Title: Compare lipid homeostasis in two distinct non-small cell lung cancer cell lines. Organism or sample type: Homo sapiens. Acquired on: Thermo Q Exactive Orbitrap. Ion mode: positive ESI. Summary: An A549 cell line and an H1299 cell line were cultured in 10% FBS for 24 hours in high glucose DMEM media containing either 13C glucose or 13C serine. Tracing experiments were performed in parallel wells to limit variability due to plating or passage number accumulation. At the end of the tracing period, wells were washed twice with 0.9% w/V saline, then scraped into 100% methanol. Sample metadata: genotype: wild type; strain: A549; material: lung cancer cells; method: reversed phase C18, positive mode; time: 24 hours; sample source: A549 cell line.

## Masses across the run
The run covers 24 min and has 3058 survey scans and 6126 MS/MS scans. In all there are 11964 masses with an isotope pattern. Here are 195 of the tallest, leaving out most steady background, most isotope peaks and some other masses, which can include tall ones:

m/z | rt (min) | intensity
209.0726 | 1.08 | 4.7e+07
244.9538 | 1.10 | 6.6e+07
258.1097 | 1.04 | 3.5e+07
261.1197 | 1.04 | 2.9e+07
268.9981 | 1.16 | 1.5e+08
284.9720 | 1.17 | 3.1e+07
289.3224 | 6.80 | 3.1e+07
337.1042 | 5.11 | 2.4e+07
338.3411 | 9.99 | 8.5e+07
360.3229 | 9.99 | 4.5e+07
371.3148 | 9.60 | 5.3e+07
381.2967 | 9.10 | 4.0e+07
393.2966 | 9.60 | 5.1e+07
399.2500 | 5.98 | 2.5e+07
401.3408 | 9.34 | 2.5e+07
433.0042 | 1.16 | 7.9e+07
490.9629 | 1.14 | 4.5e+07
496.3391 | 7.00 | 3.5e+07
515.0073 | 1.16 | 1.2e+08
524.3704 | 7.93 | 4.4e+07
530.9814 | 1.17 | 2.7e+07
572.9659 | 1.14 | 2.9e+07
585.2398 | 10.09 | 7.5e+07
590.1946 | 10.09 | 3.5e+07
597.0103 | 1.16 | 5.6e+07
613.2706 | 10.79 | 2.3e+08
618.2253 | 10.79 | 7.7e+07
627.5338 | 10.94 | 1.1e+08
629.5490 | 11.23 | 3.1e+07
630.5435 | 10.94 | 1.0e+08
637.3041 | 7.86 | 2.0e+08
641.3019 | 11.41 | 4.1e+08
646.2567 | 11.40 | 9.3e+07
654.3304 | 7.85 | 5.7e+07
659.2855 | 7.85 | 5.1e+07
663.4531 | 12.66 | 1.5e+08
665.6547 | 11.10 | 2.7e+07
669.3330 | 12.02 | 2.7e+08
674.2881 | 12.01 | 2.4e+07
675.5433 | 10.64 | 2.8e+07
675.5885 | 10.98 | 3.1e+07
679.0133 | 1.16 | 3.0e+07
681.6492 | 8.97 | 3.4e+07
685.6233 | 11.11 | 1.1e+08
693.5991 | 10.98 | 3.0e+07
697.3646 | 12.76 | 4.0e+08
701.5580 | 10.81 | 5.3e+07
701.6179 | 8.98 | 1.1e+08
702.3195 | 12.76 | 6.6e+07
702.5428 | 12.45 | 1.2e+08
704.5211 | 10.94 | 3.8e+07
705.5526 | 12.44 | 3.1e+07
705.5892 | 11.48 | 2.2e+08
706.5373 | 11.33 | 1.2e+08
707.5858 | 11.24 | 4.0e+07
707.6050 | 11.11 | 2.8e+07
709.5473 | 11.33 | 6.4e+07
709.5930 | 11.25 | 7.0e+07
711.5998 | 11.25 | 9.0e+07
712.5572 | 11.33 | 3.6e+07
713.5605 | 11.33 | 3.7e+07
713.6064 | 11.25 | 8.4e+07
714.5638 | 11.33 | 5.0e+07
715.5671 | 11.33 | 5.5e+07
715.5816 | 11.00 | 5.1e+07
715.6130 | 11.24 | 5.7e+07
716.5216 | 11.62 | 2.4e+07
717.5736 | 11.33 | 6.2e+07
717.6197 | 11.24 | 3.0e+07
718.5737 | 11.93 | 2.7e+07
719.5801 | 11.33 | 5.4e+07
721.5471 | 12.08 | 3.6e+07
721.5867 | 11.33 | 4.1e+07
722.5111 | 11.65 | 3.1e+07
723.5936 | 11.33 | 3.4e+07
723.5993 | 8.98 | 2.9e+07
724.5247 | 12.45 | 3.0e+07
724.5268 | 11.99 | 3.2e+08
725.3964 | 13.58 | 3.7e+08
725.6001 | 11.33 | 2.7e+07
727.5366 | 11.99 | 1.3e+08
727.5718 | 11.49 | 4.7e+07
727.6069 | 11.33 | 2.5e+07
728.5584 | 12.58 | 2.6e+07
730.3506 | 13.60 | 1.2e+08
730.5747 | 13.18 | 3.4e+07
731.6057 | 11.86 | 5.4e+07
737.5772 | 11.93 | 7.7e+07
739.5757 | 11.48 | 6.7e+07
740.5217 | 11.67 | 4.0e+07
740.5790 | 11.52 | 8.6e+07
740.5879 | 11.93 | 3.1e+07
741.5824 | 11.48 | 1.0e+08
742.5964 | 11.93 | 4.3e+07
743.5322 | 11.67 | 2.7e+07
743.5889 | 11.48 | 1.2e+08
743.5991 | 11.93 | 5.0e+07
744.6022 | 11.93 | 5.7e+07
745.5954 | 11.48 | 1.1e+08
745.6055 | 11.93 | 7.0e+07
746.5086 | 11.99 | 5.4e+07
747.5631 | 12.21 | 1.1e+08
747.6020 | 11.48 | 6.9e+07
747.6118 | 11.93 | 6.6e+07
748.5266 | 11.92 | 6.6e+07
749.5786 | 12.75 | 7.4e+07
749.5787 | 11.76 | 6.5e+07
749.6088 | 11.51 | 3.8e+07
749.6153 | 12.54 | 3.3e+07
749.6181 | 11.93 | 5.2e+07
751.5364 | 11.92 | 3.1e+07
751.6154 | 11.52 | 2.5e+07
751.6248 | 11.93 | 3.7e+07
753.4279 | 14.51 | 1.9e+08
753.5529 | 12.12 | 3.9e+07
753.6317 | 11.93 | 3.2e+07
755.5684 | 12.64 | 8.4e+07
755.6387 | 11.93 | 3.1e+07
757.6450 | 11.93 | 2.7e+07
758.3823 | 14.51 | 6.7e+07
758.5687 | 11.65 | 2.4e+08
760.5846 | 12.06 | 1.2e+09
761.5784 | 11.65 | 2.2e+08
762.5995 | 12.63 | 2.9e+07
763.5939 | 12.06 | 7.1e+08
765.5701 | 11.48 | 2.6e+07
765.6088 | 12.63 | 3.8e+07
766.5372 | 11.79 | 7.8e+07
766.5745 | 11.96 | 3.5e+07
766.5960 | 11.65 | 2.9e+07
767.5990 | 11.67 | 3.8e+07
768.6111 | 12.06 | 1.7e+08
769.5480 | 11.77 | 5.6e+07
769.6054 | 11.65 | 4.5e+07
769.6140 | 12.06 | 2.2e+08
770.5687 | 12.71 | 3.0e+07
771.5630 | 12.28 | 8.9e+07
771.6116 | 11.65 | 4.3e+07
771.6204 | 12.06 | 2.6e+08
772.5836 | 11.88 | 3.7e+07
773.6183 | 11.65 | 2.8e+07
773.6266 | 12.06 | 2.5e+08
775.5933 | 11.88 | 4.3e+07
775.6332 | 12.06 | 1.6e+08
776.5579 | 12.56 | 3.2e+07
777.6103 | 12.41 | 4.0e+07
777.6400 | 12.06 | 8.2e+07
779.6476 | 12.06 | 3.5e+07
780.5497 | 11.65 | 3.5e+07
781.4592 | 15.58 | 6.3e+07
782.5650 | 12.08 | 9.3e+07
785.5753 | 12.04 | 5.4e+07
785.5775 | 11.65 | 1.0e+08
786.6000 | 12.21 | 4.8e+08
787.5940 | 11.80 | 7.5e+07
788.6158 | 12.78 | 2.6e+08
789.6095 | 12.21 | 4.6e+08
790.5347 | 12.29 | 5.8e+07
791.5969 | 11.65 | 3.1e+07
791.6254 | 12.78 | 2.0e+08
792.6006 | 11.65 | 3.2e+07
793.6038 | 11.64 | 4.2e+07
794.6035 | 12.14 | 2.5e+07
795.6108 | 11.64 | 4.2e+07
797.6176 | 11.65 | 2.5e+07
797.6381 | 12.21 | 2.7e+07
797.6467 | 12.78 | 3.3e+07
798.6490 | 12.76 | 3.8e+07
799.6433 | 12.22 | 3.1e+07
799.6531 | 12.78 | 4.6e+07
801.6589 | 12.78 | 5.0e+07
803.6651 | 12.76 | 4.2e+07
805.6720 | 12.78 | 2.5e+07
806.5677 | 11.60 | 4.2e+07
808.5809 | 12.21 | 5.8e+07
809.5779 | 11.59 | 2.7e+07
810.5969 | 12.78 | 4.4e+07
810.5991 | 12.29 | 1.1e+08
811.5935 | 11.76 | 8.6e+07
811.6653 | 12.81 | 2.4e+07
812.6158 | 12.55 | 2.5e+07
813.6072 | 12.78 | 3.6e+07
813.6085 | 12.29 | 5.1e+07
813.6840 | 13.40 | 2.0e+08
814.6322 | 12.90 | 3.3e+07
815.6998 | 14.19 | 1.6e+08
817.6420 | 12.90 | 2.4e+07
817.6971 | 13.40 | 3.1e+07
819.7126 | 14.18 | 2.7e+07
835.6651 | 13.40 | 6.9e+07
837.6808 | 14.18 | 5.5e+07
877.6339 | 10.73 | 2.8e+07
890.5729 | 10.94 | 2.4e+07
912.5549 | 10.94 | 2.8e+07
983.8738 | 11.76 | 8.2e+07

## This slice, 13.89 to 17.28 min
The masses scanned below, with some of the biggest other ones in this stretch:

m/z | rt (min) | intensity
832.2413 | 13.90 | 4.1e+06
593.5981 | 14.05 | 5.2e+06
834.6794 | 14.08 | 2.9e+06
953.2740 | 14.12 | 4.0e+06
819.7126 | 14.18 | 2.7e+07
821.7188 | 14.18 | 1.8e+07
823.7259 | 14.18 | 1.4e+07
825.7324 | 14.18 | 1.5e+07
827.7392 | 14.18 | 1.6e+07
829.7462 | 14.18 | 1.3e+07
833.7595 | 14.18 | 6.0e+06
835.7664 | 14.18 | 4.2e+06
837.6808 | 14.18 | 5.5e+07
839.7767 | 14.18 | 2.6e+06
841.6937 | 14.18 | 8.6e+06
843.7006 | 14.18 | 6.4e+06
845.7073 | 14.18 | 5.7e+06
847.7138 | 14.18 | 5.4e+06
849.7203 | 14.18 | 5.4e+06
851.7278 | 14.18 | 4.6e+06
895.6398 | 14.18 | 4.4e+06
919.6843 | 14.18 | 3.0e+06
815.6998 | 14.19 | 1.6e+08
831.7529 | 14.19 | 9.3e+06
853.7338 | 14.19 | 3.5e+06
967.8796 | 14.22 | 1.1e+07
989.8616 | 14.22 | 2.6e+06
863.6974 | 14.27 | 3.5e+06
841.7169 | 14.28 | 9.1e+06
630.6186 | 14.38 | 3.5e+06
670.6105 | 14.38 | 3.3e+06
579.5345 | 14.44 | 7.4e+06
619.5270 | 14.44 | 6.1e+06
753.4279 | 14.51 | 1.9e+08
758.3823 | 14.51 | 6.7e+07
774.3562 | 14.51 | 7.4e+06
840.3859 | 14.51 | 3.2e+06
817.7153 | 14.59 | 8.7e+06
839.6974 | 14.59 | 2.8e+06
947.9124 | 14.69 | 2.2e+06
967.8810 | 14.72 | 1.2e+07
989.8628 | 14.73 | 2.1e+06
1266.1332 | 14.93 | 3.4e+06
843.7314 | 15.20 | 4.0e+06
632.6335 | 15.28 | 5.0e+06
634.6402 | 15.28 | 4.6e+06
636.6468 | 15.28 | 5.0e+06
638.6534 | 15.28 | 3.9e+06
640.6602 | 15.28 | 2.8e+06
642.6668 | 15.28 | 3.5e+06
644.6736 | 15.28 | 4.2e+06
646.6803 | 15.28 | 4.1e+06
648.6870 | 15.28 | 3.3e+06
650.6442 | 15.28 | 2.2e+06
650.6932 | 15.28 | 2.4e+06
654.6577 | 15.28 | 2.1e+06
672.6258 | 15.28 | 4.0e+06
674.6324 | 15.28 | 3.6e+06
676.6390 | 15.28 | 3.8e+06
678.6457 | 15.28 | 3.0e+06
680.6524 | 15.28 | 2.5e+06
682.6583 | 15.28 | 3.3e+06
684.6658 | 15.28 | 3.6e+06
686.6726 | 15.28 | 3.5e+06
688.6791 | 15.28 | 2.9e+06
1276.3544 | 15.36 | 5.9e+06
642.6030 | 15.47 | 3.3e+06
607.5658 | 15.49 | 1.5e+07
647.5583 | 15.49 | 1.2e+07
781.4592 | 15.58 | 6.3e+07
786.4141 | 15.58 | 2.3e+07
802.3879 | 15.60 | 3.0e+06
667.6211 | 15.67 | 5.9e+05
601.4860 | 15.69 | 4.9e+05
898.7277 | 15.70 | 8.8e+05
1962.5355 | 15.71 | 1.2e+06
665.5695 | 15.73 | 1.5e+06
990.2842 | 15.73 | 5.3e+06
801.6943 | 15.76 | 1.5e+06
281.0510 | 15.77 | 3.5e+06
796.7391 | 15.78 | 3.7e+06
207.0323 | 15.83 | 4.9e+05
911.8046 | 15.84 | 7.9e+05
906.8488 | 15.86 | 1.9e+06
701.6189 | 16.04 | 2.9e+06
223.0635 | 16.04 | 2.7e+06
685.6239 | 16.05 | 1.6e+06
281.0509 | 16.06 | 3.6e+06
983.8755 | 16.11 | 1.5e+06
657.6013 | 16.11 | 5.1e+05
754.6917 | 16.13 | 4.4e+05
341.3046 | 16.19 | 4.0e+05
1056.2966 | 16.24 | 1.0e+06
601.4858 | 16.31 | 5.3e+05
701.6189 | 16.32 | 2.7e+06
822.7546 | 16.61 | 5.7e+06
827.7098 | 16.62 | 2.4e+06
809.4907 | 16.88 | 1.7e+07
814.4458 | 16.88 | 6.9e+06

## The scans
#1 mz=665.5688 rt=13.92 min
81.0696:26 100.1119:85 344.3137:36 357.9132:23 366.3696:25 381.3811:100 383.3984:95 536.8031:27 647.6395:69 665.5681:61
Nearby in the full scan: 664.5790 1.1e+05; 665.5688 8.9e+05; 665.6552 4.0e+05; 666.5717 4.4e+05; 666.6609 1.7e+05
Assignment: Fragments with one fitting formula: 100.1119 C6H14N+, 81.0696 C6H9+. No confident formula. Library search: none.

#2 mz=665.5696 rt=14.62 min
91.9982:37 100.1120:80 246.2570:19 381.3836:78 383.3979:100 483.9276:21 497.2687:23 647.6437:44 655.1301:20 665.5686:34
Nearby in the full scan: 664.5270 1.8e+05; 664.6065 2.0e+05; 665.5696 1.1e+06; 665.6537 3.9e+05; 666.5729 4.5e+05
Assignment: Fragments with one fitting formula: 100.1120 C6H14N+. No confident formula. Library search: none.

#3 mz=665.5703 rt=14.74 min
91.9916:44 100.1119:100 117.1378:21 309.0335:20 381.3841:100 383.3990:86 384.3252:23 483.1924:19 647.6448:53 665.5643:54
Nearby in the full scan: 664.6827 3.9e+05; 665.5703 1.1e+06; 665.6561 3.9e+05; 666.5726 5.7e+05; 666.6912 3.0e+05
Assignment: Fragments with one fitting formula: 117.1378 C6H17N2+, 100.1119 C6H14N+. No confident formula. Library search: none.

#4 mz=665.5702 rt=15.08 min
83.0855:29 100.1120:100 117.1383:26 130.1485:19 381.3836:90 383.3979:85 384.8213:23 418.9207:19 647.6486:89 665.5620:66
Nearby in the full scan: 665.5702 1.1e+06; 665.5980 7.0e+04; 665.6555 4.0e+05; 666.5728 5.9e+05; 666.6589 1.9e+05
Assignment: Fragments with one fitting formula: 117.1383 C6H17N2+, 100.1120 C6H14N+, 83.0855 C6H11+. No confident formula. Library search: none.

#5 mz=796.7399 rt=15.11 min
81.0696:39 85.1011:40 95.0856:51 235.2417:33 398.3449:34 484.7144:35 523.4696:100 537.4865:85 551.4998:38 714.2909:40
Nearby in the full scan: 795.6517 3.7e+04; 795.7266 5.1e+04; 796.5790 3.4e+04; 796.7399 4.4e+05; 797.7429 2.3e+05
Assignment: [M+NH4]+ of TG 46:0, C49H94O6 (rule-based lipid annotation).
Peak formulas, by exact mass:
81.0696 C6H9+
85.1011 C6H13+
95.0856 C7H11+
235.2417 C17H31+
523.4696 C33H63O4+
537.4865 C34H65O4+

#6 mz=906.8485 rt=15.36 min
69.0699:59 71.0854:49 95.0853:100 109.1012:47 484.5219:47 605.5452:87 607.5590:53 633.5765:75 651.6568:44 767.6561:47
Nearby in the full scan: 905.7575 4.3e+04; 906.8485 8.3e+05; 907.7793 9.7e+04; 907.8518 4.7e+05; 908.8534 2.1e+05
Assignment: Ion formula probably C57H112NO6+.

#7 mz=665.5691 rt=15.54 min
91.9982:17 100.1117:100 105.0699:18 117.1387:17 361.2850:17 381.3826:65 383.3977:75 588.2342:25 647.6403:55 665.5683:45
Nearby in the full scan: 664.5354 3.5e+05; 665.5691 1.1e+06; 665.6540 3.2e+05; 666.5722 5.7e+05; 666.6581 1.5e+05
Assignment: Fragments with one fitting formula: 117.1387 C6H17N2+, 105.0699 C8H9+, 100.1117 C6H14N+. No confident formula. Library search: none.

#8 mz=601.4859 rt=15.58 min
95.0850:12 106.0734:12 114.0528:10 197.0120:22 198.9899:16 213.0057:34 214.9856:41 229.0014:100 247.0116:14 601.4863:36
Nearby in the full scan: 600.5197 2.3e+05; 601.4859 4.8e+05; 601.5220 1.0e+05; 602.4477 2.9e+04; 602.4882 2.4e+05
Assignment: Fragments with one fitting formula: 95.0850 C7H11+. No confident formula. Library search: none.

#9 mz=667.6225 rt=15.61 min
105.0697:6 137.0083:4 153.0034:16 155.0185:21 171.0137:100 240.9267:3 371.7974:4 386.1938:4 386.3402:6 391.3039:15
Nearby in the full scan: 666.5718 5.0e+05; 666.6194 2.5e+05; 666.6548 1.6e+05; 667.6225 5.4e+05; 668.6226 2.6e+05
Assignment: Ion formula probably C45H80NO2+. The selected precursor is its M+1 isotope peak.

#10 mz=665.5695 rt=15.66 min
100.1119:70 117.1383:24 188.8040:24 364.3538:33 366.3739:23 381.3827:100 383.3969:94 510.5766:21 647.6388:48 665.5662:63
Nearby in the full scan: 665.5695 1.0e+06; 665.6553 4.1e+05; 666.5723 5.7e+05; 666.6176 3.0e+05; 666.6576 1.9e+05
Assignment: Fragments with one fitting formula: 117.1383 C6H17N2+, 100.1119 C6H14N+. No confident formula. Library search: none.

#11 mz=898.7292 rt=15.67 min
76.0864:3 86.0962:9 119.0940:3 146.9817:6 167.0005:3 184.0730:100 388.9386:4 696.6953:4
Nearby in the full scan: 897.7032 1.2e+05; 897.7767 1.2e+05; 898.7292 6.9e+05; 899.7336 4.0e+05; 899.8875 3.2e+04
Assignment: Ion C52H101NO8P+, likely [M+H]+ of C52H100NO8P; structure open. Confidence 0.83. Likely class: Glycerophospholipids. A better scan would help confirm this.
Peak formulas, by exact mass:
86.0962 C5H12N+
184.0730 C5H15NO4P+

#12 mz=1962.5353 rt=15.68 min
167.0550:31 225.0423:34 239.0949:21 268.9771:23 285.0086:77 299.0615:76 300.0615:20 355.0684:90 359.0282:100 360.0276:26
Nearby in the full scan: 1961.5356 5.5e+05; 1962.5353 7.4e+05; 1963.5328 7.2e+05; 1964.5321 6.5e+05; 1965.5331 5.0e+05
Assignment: Likely siloxane background ion. Confidence 0.95.

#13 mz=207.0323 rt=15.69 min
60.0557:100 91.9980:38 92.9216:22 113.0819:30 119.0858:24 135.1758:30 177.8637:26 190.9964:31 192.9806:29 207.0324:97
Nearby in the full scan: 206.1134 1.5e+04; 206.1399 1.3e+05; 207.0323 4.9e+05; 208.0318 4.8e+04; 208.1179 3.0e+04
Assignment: No confident formula. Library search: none.

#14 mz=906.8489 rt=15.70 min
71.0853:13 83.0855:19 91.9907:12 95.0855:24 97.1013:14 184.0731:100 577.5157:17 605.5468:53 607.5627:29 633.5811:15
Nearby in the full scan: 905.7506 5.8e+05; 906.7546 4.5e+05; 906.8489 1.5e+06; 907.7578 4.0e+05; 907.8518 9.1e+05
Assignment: Lipid: TG 54:1 (C57H108O6, [M+NH4]+). Only the total of carbons and double bonds is known.
Peak formulas, by exact mass:
71.0853 C5H11+
83.0855 C6H11+
95.0855 C7H11+
97.1013 C7H13+
577.5157 C37H69O4+
605.5468 C39H73O4+
607.5627 C39H75O4+
633.5811 C41H77O4+

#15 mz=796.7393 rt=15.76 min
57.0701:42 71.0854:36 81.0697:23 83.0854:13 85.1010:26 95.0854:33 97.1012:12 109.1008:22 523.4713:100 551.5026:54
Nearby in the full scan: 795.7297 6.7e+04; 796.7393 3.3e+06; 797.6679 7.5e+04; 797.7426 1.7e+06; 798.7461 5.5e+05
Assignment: [M+NH4]+ of TG 46:0, C49H94O6 (rule-based lipid annotation).
Peak formulas, by exact mass:
57.0701 C4H9+
71.0854 C5H11+
81.0697 C6H9+
83.0854 C6H11+
85.1010 C6H13+
95.0854 C7H11+
97.1012 C7H13+
109.1008 C8H13+
523.4713 C33H63O4+
551.5026 C35H67O4+

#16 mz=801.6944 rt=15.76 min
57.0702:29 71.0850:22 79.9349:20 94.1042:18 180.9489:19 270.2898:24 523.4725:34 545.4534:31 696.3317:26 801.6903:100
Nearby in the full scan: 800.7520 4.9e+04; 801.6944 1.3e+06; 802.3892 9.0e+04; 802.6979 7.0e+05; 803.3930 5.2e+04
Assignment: This mass peaks at the same time as that of scan 5, and together they fit one molecule, C49H94O6, as [M+NH4]+ there and [M+Na]+ here. The ion is then C49H94NaO6+.
Peak formulas, by exact mass:
57.0702 C4H9+
71.0850 C5H11+
523.4725 C33H63O4+
545.4534 C33H62NaO4+
801.6903 C49H94NaO6+ precursor

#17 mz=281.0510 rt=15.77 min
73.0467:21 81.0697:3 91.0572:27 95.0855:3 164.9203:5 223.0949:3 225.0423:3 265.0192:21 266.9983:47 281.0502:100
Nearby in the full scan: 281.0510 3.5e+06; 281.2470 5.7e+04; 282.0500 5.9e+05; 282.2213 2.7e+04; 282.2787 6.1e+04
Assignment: Likely siloxane background ion. Confidence 0.95.

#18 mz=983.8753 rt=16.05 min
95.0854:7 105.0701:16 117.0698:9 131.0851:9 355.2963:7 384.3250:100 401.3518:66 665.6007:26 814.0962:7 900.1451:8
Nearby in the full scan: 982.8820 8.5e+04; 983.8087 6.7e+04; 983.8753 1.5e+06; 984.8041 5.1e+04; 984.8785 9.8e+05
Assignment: Fragments with one fitting formula: 131.0851 C10H11+, 117.0698 C9H9+, 105.0701 C8H9+, 95.0854 C7H11+. No confident formula. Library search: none.

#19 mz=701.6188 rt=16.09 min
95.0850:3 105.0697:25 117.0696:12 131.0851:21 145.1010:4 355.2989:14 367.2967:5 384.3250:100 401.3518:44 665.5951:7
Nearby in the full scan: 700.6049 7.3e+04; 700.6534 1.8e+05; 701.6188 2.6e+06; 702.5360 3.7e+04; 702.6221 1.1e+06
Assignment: Ion formula probably C44H81N2O4+. Confidence 0.67. Likely class: Fatty Acyls.
Peak formulas, by exact mass:
105.0697 C8H9+
117.0696 C9H9+
131.0851 C10H11+
145.1010 C11H13+
355.2989 C25H39O+
384.3250 C26H42NO+
401.3518 C26H45N2O+
665.5951 C44H77N2O2+
Candidates for C44H80N2O4 [M+H]+, with the chance of each:
CCCCCCC(O)CCCCCCCCCCC(=O)NCc1cccc(CNC(=O)CCCCCCCCCCC(O)CCCCCC)c1: 47%
other: 53%

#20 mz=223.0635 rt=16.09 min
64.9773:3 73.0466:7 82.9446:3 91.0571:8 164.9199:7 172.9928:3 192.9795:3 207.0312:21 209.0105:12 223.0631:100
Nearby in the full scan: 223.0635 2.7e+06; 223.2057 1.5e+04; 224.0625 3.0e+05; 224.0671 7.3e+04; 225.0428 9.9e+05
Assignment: Likely siloxane background ion. Confidence 0.95.

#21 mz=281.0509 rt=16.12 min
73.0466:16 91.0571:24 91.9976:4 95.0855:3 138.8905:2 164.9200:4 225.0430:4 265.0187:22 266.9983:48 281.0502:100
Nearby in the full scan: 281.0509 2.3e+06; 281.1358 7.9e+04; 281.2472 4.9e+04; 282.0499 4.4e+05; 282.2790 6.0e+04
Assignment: Likely siloxane background ion. Confidence 0.95.

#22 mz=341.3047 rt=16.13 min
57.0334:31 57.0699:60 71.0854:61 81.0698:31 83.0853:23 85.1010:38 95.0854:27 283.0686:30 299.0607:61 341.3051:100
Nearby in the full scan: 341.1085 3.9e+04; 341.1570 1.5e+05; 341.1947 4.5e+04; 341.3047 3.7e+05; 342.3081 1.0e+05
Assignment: The ion is C21H41O3+.

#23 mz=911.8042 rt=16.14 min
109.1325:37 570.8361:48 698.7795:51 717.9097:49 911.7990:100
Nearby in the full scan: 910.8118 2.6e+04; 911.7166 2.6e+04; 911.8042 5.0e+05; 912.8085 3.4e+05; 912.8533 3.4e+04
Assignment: This mass peaks at the same time as that of scan 14, and the two masses fit one molecule, C57H108O6, as [M+NH4]+ there and [M+Na]+ here. That would make the ion C57H108NaO6+.

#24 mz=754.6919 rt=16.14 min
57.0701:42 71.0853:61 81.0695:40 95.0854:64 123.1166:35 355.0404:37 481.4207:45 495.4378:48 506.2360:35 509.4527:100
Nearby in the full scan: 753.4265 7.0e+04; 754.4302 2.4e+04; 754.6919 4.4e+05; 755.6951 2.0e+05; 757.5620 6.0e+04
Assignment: The ion is C46H92NO6+.

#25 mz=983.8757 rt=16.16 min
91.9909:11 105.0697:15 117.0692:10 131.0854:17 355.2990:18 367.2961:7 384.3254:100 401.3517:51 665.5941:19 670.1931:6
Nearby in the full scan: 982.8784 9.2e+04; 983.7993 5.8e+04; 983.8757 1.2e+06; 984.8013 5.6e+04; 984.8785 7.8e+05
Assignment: Fragments with one fitting formula: 131.0854 C10H11+, 117.0692 C9H9+, 105.0697 C8H9+. No confident formula. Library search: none.

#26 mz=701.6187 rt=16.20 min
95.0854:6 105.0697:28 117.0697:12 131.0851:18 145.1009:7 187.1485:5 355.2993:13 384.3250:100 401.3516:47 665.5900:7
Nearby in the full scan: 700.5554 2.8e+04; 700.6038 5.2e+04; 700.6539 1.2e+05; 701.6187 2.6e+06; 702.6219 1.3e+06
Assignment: Ion formula probably C44H81N2O4+. Confidence 0.67. Likely class: Fatty Acyls.
Peak formulas, by exact mass:
95.0854 C7H11+
105.0697 C8H9+
117.0697 C9H9+
131.0851 C10H11+
145.1009 C11H13+
187.1485 C14H19+
355.2993 C25H39O+
384.3250 C26H42NO+
401.3516 C26H45N2O+
Candidates for C44H80N2O4 [M+H]+, with the chance of each:
CCCCCCC(O)CCCCCCCCCCC(=O)NCc1cccc(CNC(=O)CCCCCCCCCCC(O)CCCCCC)c1: 47%
other: 53%

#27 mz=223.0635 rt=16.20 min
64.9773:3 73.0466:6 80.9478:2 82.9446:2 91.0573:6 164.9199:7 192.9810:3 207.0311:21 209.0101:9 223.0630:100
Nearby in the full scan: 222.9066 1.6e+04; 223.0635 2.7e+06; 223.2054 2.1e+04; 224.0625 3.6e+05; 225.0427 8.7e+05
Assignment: Likely siloxane background ion. Confidence 0.95.

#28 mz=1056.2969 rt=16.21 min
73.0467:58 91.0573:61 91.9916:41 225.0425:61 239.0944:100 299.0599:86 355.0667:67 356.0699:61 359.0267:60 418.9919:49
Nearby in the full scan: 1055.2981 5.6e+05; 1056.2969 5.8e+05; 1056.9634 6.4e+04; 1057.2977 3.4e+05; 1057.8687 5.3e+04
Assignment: Likely siloxane background ion. Confidence 0.95.

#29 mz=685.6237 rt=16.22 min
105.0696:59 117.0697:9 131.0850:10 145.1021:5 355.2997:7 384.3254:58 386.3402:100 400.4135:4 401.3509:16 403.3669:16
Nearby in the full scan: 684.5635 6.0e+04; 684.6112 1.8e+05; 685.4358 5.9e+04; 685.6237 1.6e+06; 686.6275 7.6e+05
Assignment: Ion formula probably C44H81N2O3+. Confidence 0.67.
Peak formulas, by exact mass:
105.0696 C8H9+
117.0697 C9H9+
131.0850 C10H11+
355.2997 C25H39O+
384.3254 C26H42NO+
386.3402 C26H44NO+
400.4135 C25H54NO2+
401.3509 C26H45N2O+
403.3669 C26H47N2O+
Candidates for C44H80N2O3 [M+H]+, with the chance of each:
CCCCCCCCCCCCCCCCCC(=O)NCc1cccc(CNC(=O)CCCCCCCCCCC(O)CCCCCC)c1: 15%
CCCCCCCCCCCCCCCCCC(=O)NCc1ccc(CNC(=O)CCCCCCCCCCC(O)CCCCCC)cc1 (in silico): 4%
other: 81%

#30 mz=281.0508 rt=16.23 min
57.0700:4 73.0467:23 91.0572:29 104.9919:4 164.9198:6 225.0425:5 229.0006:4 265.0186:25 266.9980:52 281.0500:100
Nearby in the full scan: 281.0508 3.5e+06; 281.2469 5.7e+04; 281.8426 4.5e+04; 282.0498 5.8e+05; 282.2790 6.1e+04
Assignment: Likely siloxane background ion. Confidence 0.95.

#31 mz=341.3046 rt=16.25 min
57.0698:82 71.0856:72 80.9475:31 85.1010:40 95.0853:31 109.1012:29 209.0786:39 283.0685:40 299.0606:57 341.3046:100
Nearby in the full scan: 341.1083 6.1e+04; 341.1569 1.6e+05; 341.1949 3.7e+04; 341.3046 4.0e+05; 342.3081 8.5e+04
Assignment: Tentatively the lipid MG 18:0 (C21H42O4, [M+H-H2O]+).

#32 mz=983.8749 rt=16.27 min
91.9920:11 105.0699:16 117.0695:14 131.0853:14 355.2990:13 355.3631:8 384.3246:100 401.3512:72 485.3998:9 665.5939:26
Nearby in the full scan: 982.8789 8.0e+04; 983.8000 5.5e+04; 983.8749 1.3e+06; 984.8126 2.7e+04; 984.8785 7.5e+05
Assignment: Fragments with one fitting formula: 131.0853 C10H11+, 117.0695 C9H9+, 105.0699 C8H9+. No confident formula. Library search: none.

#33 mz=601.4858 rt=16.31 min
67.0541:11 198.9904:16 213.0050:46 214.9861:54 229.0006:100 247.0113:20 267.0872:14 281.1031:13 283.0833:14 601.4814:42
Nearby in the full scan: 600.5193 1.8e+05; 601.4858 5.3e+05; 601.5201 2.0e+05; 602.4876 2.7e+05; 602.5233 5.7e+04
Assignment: Fragments with one fitting formula: 67.0541 C5H7+. No confident formula. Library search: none.

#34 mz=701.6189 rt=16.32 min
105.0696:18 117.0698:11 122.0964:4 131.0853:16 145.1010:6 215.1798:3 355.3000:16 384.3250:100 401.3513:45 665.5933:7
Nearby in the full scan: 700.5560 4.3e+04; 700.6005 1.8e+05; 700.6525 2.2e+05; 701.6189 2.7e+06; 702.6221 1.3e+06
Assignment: Ion formula probably C44H81N2O4+. Confidence 0.67.
Peak formulas, by exact mass:
105.0696 C8H9+
117.0698 C9H9+
122.0964 C8H12N+
131.0853 C10H11+
145.1010 C11H13+
355.3000 C25H39O+
384.3250 C26H42NO+
401.3513 C26H45N2O+
Candidates for C44H80N2O4 [M+H]+, with the chance of each:
CCCCCCC(O)CCCCCCCCCCC(=O)NCc1cccc(CNC(=O)CCCCCCCCCCC(O)CCCCCC)c1: 47%
other: 53%

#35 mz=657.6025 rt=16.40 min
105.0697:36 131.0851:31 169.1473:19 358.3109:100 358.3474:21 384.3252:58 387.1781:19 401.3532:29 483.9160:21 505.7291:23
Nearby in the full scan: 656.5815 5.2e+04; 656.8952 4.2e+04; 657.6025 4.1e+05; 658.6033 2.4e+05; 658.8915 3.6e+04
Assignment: Fragments with one fitting formula: 131.0851 C10H11+, 105.0697 C8H9+. No confident formula. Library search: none.

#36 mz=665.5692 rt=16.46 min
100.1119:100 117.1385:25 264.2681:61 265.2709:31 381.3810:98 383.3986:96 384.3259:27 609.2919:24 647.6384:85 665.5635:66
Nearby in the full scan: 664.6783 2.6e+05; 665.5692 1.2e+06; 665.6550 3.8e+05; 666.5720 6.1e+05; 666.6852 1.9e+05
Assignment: Fragments with one fitting formula: 117.1385 C6H17N2+, 100.1119 C6H14N+. No confident formula. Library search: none.

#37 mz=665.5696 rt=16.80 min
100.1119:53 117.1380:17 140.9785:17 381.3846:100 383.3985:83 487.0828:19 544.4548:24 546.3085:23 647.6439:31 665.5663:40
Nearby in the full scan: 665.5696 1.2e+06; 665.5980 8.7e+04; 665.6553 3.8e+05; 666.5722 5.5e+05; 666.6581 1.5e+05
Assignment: Fragments with one fitting formula: 117.1380 C6H17N2+, 100.1119 C6H14N+. No confident formula. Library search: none.

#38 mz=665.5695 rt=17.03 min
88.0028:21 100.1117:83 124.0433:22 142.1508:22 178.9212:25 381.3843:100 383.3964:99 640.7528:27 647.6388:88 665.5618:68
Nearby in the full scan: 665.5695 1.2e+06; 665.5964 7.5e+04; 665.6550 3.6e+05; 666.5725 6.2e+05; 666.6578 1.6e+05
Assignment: Fragments with one fitting formula: 100.1117 C6H14N+. No confident formula. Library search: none.

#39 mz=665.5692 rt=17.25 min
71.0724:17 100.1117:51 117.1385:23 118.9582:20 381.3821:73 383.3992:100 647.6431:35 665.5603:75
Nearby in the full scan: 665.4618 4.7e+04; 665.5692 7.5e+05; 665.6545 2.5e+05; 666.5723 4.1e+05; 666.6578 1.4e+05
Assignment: Fragments with one fitting formula: 117.1385 C6H17N2+, 100.1117 C6H14N+. No confident formula. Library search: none.

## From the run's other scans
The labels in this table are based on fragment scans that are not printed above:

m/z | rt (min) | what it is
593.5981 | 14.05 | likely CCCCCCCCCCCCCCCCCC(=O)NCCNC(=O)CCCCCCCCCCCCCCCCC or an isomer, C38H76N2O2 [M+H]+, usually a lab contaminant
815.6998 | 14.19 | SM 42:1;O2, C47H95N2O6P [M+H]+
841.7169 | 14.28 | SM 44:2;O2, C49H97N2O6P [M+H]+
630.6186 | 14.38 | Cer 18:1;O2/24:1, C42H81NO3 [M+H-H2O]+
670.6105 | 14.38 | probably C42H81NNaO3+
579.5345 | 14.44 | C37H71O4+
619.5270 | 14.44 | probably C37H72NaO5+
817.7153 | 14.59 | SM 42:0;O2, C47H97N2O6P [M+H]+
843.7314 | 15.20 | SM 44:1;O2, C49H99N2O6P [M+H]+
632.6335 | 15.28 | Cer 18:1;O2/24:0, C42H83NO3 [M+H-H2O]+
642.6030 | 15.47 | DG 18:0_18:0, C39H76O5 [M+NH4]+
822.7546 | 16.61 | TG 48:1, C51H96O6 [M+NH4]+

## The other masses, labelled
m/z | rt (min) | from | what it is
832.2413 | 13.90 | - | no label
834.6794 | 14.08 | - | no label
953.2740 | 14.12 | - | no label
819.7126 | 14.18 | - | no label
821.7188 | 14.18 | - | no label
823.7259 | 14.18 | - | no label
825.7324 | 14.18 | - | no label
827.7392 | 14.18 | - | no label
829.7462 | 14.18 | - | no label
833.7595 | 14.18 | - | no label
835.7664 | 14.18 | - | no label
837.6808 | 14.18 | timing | probably [M+Na]+ of the molecule that gives 815.6998 (SM 42:1;O2)
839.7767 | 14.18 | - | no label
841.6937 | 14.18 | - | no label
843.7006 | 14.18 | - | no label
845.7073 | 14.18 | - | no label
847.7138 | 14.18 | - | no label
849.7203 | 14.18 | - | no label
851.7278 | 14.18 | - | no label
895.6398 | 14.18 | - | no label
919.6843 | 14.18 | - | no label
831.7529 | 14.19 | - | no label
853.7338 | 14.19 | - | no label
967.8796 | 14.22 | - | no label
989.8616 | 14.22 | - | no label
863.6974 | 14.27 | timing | probably [M+Na]+ of the molecule that gives 841.7169 (SM 44:2;O2)
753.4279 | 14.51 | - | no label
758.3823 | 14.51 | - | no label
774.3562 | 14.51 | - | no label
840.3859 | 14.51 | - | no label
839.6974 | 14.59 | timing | probably [M+Na]+ of the molecule that gives 817.7153 (SM 42:0;O2)
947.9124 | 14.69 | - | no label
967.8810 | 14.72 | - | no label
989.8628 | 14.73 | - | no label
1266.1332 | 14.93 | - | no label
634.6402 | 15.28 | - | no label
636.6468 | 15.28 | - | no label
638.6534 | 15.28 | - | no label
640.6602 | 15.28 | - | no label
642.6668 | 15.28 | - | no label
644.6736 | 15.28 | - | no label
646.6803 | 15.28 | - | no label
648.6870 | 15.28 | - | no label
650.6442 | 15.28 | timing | probably [M+H]+ of the molecule that gives 632.6335 (Cer 18:1;O2/24:0)
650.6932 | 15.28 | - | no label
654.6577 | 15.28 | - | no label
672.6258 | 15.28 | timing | probably [M+Na]+ of the molecule that gives 632.6335 (Cer 18:1;O2/24:0)
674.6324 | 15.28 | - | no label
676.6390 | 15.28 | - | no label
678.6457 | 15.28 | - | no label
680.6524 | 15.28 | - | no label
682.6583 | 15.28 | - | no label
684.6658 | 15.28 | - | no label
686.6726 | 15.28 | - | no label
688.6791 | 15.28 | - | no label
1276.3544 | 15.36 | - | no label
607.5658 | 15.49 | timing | probably [M+H-H2O]+ of the molecule that gives 642.6030 (DG 18:0_18:0)
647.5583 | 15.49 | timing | probably [M+Na]+ of the molecule that gives 642.6030 (DG 18:0_18:0)
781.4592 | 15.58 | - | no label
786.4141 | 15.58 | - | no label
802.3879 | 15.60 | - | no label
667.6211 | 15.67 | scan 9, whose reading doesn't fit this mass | no label
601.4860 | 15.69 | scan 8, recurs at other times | no label (perhaps background, or a peak's tail)
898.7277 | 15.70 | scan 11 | probably C52H100NO8P [M+H]+
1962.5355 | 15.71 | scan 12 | probably a siloxane background ion
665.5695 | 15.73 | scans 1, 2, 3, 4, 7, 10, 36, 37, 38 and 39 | no label
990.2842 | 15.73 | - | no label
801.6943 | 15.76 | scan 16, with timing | probably [M+Na]+ of the molecule that gives 796.7391 (TG 46:0)
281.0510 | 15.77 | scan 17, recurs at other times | probably a siloxane background ion (perhaps background, or a peak's tail)
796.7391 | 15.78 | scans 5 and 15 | TG 46:0, C49H94O6 [M+NH4]+
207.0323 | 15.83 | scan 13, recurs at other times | no label (perhaps background, or a peak's tail)
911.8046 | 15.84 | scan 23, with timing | probably [M+Na]+ of the molecule that gives 906.8488 (TG 54:1)
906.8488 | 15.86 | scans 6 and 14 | TG 54:1, C57H108O6 [M+NH4]+
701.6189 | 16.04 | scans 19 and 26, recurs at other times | tentatively C44H81N2O4+ (perhaps background, or a peak's tail)
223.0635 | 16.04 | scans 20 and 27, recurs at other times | probably a siloxane background ion (perhaps background, or a peak's tail)
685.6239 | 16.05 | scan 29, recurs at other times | tentatively C44H81N2O3+ (perhaps background, or a peak's tail)
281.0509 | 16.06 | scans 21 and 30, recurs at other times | probably a siloxane background ion (perhaps background, or a peak's tail)
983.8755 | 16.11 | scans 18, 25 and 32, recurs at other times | no label (perhaps background, or a peak's tail)
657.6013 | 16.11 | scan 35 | no label
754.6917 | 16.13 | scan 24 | probably C46H92NO6+
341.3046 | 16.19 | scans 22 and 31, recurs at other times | tentatively MG 18:0, C21H42O4 [M+H-H2O]+ (perhaps background, or a peak's tail)
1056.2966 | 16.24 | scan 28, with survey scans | probably an isotope peak of 1054.2972
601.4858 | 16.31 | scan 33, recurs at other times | no label (perhaps background, or a peak's tail)
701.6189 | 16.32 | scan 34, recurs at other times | tentatively C44H81N2O4+ (perhaps background, or a peak's tail)
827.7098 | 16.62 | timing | probably [M+Na]+ of the molecule that gives 822.7546 (TG 48:1)
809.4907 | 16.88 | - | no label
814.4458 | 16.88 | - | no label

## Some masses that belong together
- At 14.19 min, 2 masses probably come from one molecule, SM 42:1;O2 (C47H95N2O6P): 815.6998 [M+H]+ and 837.6808 [M+Na]+.
- At 14.28 min, 2 masses probably come from one molecule, SM 44:2;O2 (C49H97N2O6P): 841.7169 [M+H]+ and 863.6974 [M+Na]+.
- At 14.59 min, 2 masses probably come from one molecule, SM 42:0;O2 (C47H97N2O6P): 817.7153 [M+H]+ and 839.6974 [M+Na]+.
- At 15.28 min, 3 masses probably come from one molecule, Cer 18:1;O2/24:0 (C42H83NO3): 632.6335 [M+H-H2O]+, 650.6442 [M+H]+ and 672.6258 [M+Na]+.
- At 15.47 min, 3 masses probably come from one molecule, DG 18:0_18:0 (C39H76O5): 642.6030 [M+NH4]+, 647.5583 [M+Na]+ and 607.5658 [M+H-H2O]+.
- At 15.78 min, 2 masses probably come from one molecule, TG 46:0 (C49H94O6): 796.7391 [M+NH4]+ and 801.6943 [M+Na]+.
- At 15.86 min, 2 masses probably come from one molecule, TG 54:1 (C57H108O6): 906.8488 [M+NH4]+ and 911.8046 [M+Na]+.
- At 16.61 min, 2 masses probably come from one molecule, TG 48:1 (C51H96O6): 822.7546 [M+NH4]+ and 827.7098 [M+Na]+.